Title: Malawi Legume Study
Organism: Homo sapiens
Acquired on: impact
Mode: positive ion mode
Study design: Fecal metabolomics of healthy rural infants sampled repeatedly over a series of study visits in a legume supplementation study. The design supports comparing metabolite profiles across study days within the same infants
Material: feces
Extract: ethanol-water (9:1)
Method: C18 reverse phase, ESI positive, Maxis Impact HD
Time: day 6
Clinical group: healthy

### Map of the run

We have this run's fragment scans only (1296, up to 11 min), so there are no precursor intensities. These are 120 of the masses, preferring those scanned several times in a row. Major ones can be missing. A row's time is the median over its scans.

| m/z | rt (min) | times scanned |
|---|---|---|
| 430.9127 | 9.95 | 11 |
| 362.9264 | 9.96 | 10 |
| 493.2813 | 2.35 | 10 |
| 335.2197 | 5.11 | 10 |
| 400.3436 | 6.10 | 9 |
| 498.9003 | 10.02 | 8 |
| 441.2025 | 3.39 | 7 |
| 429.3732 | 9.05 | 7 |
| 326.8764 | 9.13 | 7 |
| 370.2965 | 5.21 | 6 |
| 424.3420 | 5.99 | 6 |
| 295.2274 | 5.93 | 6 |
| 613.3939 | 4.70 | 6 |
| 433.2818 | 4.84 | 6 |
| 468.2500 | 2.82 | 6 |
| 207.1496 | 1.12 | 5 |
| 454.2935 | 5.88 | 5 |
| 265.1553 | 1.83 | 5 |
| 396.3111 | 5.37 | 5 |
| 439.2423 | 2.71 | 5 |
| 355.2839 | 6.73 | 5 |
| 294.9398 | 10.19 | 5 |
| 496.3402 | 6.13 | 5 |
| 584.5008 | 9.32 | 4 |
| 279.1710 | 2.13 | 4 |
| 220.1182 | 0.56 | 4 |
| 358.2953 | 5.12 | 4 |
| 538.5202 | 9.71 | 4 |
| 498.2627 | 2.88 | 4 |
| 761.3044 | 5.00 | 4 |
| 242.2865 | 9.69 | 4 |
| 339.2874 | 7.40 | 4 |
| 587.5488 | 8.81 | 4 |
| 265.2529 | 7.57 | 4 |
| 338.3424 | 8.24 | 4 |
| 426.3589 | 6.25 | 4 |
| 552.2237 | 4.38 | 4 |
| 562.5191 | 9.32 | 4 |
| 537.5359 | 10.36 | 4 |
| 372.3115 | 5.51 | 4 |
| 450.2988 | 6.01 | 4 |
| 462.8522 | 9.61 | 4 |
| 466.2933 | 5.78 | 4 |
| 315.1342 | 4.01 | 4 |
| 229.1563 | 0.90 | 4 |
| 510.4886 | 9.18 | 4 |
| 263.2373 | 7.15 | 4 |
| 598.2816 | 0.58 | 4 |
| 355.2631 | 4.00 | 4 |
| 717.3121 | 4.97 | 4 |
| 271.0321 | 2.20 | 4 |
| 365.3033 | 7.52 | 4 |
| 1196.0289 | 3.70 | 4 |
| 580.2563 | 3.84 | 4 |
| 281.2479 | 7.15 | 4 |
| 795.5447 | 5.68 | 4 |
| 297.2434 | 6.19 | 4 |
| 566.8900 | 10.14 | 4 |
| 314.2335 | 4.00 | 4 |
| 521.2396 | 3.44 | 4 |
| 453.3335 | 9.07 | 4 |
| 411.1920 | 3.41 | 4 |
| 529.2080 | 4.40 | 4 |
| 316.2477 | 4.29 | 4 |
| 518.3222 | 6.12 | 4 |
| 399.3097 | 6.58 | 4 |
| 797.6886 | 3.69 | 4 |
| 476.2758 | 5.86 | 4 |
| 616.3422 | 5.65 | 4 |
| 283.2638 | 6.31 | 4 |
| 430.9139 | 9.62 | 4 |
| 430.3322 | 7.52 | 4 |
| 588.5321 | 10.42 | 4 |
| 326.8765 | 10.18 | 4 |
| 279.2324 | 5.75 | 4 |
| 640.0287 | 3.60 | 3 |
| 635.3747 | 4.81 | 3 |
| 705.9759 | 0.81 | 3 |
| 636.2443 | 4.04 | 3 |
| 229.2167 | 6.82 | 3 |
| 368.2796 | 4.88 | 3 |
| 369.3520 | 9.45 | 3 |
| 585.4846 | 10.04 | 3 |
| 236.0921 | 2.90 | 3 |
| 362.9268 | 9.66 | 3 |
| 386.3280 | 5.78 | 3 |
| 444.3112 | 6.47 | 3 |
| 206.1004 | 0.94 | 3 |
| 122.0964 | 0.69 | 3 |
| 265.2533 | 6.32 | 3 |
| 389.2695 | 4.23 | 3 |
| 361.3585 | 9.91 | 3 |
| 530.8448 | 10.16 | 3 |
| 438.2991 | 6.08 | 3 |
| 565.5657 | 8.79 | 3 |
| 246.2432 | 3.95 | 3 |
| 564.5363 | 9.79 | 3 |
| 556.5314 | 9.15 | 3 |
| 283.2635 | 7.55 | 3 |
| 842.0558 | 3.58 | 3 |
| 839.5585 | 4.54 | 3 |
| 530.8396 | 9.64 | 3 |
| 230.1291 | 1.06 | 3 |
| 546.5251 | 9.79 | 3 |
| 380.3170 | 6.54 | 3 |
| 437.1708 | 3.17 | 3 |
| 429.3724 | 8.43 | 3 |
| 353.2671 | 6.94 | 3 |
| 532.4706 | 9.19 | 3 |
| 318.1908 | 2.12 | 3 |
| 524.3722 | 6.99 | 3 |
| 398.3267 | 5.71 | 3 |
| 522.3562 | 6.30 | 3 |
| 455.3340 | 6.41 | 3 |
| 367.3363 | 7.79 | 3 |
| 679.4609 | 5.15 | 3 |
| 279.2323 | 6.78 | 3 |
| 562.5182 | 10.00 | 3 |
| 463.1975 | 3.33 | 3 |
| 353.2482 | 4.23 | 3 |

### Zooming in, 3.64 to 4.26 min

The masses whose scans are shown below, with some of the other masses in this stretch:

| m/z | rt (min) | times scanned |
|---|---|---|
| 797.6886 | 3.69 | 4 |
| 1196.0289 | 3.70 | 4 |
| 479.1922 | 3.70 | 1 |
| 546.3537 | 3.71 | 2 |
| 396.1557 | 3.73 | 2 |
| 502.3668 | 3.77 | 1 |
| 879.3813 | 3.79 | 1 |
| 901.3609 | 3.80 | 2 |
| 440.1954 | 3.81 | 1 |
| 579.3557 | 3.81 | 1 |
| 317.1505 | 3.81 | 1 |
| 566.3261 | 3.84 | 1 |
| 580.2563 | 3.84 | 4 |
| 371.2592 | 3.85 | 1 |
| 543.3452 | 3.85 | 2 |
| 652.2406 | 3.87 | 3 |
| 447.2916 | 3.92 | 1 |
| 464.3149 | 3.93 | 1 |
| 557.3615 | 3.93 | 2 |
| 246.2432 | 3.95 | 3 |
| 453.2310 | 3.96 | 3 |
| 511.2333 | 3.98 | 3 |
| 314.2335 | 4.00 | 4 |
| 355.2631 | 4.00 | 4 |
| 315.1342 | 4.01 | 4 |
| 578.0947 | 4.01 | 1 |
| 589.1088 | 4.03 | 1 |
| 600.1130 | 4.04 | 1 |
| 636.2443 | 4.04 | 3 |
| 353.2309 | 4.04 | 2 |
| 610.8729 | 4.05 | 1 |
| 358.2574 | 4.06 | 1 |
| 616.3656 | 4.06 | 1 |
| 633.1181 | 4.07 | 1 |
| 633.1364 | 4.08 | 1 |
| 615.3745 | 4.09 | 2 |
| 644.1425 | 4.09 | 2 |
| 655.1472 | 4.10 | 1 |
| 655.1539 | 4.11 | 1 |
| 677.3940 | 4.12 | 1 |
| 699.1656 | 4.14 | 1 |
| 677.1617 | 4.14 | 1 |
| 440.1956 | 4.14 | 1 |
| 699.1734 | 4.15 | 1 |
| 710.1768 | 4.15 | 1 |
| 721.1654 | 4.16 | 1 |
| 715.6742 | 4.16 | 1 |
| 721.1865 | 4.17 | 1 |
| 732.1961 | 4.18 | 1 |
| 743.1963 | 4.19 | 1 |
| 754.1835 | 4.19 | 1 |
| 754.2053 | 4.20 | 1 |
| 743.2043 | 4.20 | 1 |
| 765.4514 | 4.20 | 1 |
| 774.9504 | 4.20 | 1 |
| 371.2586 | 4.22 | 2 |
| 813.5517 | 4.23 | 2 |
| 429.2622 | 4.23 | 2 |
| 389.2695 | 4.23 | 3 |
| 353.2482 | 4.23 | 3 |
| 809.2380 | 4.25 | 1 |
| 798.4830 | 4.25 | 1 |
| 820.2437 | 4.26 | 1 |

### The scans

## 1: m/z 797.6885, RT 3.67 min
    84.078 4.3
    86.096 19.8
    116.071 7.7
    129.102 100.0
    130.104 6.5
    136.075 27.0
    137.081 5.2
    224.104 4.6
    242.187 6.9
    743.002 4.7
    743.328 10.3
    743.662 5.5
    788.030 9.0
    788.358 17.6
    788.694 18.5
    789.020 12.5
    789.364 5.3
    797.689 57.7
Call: Fragments with one fitting formula: 129.102 C6H13N2O+, 86.096 C5H12N+. Commonly read as 86.096 (leucine or isoleucine immonium), though other structures fit.

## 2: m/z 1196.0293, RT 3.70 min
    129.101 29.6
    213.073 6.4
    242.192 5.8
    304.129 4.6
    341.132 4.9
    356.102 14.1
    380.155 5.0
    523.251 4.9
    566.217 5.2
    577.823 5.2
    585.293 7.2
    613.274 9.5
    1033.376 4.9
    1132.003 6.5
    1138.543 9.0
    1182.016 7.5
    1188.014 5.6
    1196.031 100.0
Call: Fragments with one fitting formula: 129.101 C6H13N2O+.

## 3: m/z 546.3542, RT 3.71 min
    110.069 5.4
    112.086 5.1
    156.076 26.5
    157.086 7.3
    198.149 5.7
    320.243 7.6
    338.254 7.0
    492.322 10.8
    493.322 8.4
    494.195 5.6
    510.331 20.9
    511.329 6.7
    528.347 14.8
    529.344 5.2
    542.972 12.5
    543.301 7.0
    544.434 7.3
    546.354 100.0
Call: Tentatively His-CA, CC(CCC(=O)NC(Cc1cnc[nH]1)C(=O)O)C1CCC2C3C(O)CC4CC(O)CCC4(C)C3CC(O)C12C or a related isomer (C30H47N3O6, [M+H]+).

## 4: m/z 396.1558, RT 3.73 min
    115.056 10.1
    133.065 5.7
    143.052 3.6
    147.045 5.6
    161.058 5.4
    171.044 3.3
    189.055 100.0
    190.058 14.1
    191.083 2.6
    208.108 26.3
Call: Likely formula C21H21N3O5 ([M+H]+, ion C21H22N3O5+).
Fragment ions: 133.065 C9H9O+; 189.055 C11H9O3+; 208.108 C10H14N3O2+

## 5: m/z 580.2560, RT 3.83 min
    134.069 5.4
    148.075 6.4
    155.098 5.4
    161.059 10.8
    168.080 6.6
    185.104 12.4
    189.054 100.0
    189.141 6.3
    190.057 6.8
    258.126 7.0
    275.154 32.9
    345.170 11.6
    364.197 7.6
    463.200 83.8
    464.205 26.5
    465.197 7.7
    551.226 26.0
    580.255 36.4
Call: Tentative composition C33H34N5O5+.
Fragment ions: 148.075 C9H10NO+; 161.059 C10H9O2+; 168.080 C12H10N+; 185.104 C7H13N4O2+; 189.054 C11H9O3+; 258.126 C19H16N+; 275.154 C19H19N2+; 364.197 C17H26N5O4+; 463.200 C30H27N2O3+; 551.226 C32H31N4O5+; 580.255 C33H34N5O5+ precursor

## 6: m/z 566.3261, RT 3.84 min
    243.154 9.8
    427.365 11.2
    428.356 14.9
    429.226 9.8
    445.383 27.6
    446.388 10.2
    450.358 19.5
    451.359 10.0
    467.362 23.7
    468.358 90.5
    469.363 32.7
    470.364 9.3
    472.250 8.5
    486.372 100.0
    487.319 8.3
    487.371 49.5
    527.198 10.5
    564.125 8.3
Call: Tentative composition C29H48N3O6S+.

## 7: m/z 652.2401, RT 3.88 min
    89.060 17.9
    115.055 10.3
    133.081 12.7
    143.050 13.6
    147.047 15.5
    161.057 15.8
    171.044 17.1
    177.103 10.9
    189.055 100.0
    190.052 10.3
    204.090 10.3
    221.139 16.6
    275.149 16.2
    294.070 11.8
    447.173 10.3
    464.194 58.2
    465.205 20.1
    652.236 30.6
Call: Fragments with one fitting formula: 89.060 C4H9O2+. Commonly read as 89.060 (polyethylene glycol unit), though other structures fit.

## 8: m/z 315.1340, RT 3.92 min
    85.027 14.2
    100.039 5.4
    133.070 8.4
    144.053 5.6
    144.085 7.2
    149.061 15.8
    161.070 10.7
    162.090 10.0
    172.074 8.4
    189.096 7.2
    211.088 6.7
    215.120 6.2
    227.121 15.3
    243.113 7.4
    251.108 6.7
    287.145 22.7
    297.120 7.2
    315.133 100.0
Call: Tentative composition C17H19N2O4+.

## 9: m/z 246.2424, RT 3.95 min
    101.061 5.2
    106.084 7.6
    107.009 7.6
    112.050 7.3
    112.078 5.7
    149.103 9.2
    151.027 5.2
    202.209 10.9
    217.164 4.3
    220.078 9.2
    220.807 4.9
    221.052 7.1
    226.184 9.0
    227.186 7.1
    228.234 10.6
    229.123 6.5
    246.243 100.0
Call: Tentative composition C14H32NO2+. This scan alone may not settle the call.

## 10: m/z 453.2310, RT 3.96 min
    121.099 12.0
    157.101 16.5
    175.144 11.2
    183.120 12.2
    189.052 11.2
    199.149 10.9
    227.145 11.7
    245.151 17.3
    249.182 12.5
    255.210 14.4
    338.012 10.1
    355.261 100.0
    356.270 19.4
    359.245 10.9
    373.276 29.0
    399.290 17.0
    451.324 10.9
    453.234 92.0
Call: Fragments with one fitting formula: 157.101 C12H13+.

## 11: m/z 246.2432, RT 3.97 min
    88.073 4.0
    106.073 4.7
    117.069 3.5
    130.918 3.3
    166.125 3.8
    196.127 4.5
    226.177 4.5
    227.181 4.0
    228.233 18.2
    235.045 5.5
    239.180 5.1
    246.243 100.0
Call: Tentative composition C14H32NO2+.

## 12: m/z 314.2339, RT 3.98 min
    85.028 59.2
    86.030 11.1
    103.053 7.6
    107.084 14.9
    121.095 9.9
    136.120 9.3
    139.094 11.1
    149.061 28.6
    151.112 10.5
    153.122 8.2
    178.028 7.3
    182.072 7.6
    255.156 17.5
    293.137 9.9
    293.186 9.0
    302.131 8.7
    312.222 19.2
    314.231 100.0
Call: Tentative composition C17H32NO4+. This scan alone may not settle the call.

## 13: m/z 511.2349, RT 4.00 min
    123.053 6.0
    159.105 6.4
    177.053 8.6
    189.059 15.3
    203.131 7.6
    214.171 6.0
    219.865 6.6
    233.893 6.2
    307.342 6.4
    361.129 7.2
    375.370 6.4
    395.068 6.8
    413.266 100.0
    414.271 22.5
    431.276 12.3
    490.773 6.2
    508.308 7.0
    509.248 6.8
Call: Likely formula C24H40O8S ([M+Na]+, ion C24H40NaO8S+).
Fragment ions: 177.053 C8H10NaO3+; 361.129 C14H26NaO7S+; 413.266 C24H38NaO4+; 431.276 C24H40NaO5+

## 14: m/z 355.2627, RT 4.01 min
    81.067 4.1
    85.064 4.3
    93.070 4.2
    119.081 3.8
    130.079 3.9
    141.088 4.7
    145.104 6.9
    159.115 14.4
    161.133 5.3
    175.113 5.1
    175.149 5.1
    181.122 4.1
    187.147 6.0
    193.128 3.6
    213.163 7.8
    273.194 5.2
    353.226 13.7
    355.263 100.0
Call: Composition C24H35O2+; not identified further. This scan alone may not settle the call.

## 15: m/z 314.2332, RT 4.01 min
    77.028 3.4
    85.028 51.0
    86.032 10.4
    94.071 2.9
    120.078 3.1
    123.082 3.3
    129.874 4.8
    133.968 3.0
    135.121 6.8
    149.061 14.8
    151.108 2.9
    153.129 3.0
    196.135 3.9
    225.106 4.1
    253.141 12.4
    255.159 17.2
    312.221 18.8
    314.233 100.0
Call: Composition C17H32NO4+; not identified further.

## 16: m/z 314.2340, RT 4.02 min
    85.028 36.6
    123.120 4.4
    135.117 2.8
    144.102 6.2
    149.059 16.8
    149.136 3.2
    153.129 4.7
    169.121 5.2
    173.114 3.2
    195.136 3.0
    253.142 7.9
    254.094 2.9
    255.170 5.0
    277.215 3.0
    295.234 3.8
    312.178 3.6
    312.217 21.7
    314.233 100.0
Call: Composition C17H32NO4+; not identified further. This scan alone may not settle the call.
Fragment ions: 85.028 C4H5O2+; 144.102 C7H14NO2+; 149.059 C9H9O2+; 169.121 C10H17O2+; 314.233 C17H32NO4+ precursor

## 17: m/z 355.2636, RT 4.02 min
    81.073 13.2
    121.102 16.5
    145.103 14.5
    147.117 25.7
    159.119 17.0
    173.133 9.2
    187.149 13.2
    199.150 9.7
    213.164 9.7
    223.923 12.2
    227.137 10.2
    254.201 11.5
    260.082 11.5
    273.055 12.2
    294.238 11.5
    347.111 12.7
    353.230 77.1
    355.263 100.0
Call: Tentative composition C24H35O2+.

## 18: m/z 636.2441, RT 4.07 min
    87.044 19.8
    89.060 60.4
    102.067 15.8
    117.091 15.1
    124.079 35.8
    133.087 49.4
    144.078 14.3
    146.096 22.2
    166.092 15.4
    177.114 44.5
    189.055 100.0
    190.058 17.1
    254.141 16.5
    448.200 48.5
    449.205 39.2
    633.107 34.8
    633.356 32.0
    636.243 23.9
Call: Fragments with one fitting formula: 146.096 C10H12N+, 87.044 C4H7O2+.

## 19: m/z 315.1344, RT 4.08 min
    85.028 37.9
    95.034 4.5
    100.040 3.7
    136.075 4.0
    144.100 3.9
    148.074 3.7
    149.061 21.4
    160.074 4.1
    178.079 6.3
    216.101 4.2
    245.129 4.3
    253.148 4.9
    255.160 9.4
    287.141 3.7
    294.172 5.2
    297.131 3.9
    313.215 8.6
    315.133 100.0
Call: Tentative composition C17H19N2O4+.

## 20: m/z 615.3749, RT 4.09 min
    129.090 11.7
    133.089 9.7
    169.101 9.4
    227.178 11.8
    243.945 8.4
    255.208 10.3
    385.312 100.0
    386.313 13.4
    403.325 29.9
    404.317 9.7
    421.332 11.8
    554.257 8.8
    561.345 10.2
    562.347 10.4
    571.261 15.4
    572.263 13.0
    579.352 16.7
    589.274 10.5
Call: Likely formula C32H54O11 ([M+H]+, ion C32H55O11+).

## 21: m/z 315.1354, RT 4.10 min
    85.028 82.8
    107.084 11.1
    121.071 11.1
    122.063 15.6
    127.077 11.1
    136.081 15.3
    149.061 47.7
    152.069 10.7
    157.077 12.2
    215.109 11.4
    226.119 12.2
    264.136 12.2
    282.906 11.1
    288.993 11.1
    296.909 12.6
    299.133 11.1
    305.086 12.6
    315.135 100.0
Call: Fragments with one fitting formula: 85.028 C4H5O2+.

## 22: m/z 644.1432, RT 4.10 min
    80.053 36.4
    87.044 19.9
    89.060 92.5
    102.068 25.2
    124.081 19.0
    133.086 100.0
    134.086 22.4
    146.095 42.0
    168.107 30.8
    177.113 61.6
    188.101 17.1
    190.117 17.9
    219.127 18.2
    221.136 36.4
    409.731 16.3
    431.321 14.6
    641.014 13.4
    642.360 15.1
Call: Fragments with one fitting formula: 133.086 C6H13O3+, 89.060 C4H9O2+, 87.044 C4H7O2+. Commonly read as 133.086 (polyethylene glycol unit), 89.060 (polyethylene glycol unit), though other structures fit.

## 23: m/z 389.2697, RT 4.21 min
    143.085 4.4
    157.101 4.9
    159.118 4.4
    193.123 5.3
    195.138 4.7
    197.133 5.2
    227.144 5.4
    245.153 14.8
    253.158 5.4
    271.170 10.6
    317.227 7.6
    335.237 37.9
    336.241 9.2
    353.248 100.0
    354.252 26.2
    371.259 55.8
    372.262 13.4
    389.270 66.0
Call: Composition C24H37O4+; not identified further. This scan alone may not settle the call.

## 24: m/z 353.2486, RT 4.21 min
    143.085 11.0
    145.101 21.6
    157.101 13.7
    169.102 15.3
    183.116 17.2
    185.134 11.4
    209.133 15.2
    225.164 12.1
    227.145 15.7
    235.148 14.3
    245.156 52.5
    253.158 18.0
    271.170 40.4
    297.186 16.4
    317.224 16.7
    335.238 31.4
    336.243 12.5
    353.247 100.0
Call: Composition C24H33O2+; not identified further. May be an in-source fragment.

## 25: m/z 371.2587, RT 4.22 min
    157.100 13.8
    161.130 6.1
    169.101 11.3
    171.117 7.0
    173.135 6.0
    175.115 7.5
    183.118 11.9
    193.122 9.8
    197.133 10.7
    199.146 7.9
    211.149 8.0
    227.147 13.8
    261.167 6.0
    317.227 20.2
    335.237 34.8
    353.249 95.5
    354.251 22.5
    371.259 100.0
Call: Composition C24H35O3+; not identified further. This scan alone may not settle the call.

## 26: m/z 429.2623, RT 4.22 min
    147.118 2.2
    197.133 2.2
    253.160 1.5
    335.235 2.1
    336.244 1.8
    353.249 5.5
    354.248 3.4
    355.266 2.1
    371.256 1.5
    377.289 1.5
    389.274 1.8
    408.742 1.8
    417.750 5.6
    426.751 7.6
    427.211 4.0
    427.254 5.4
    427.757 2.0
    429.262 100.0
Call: Tentative composition C24H38NaO5+. This scan alone may not settle the call.

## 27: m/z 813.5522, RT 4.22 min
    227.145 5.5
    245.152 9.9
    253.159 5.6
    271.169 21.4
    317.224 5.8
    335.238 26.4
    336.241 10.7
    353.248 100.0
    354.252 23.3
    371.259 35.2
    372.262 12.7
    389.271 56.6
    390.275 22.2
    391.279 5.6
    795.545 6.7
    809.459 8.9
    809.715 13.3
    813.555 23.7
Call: Composition C48H77O10+; not identified further. This scan alone may not settle the call.

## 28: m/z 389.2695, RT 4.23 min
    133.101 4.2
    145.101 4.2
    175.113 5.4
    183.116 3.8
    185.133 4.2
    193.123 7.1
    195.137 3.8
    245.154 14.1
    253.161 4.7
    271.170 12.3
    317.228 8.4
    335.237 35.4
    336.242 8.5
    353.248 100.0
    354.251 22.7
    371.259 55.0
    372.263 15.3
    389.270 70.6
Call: Losses from the precursor: 2 H2O to 353.248, 3 H2O to 335.237.

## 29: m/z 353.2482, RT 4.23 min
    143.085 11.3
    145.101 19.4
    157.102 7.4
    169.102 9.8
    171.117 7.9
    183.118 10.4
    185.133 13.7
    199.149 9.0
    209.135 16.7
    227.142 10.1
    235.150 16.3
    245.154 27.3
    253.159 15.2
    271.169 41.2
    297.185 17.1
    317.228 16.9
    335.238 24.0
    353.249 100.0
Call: Losses from the precursor: C4H8 to 297.185. Fragments with one fitting formula: 143.085 C11H11+.

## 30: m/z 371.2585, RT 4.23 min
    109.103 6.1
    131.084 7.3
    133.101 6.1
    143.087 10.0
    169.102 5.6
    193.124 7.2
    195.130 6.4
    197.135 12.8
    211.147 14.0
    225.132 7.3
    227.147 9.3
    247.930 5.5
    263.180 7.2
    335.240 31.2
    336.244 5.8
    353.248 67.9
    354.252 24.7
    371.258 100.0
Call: Composition C24H35O3+; not identified further.

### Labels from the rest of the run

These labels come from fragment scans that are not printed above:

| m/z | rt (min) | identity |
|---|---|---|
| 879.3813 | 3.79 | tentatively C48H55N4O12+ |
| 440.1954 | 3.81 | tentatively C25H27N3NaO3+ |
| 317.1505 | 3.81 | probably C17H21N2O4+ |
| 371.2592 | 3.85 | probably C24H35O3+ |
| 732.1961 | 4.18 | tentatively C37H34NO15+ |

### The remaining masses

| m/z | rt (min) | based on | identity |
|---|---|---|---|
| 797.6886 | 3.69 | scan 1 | unknown |
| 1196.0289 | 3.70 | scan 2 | unknown |
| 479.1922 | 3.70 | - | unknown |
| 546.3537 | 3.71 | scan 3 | tentatively His-CA or an isomer, C30H47N3O6 [M+H]+ |
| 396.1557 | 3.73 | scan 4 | probably C21H21N3O5 [M+H]+ |
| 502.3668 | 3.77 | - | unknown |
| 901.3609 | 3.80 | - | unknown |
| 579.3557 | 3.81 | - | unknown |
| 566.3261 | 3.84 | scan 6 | tentatively C29H48N3O6S+ |
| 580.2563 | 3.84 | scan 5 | tentatively C33H34N5O5+ |
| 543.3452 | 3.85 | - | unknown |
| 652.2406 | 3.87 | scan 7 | unknown |
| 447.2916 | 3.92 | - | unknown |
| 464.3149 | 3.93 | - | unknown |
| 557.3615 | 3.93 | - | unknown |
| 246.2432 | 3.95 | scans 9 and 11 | tentatively C14H32NO2+ |
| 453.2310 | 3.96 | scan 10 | unknown |
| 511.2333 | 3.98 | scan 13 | probably C24H40O8S [M+Na]+ |
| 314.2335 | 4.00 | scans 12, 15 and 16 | tentatively C17H32NO4+ |
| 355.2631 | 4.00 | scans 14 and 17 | probably C24H35O2+ |
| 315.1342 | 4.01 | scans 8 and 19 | tentatively C17H19N2O4+ |
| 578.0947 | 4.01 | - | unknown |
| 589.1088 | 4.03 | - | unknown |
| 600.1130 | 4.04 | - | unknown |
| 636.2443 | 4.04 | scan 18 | unknown |
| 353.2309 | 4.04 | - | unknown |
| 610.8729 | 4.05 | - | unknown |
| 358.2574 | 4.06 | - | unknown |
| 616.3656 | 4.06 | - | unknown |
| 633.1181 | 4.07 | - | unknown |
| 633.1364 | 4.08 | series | probably an ethoxylated polymer, one of a series with steps of C2H4O |
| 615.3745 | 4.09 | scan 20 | probably C32H54O11 [M+H]+ |
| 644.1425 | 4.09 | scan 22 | unknown |
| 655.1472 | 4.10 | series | probably an ethoxylated polymer, one of a series with steps of C2H4O |
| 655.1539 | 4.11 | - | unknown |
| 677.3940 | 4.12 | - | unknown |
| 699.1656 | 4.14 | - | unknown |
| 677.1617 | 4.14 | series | probably an ethoxylated polymer, one of a series with steps of C2H4O |
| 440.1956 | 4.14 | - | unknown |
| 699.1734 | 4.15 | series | probably an ethoxylated polymer, one of a series with steps of C2H4O |
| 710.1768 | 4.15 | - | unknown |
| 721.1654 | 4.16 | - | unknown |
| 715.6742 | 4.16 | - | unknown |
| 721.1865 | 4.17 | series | probably an ethoxylated polymer, one of a series with steps of C2H4O |
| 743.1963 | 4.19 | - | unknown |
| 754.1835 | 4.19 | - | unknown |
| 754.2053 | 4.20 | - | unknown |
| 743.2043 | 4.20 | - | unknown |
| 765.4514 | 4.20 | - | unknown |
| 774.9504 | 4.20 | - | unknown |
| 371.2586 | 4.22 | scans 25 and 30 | probably C24H35O3+ |
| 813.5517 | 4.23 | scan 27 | probably C48H77O10+ |
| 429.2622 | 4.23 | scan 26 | tentatively C24H38NaO5+ |
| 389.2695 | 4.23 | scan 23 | probably C24H37O4+ |
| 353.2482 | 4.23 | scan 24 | probably C24H33O2+ |
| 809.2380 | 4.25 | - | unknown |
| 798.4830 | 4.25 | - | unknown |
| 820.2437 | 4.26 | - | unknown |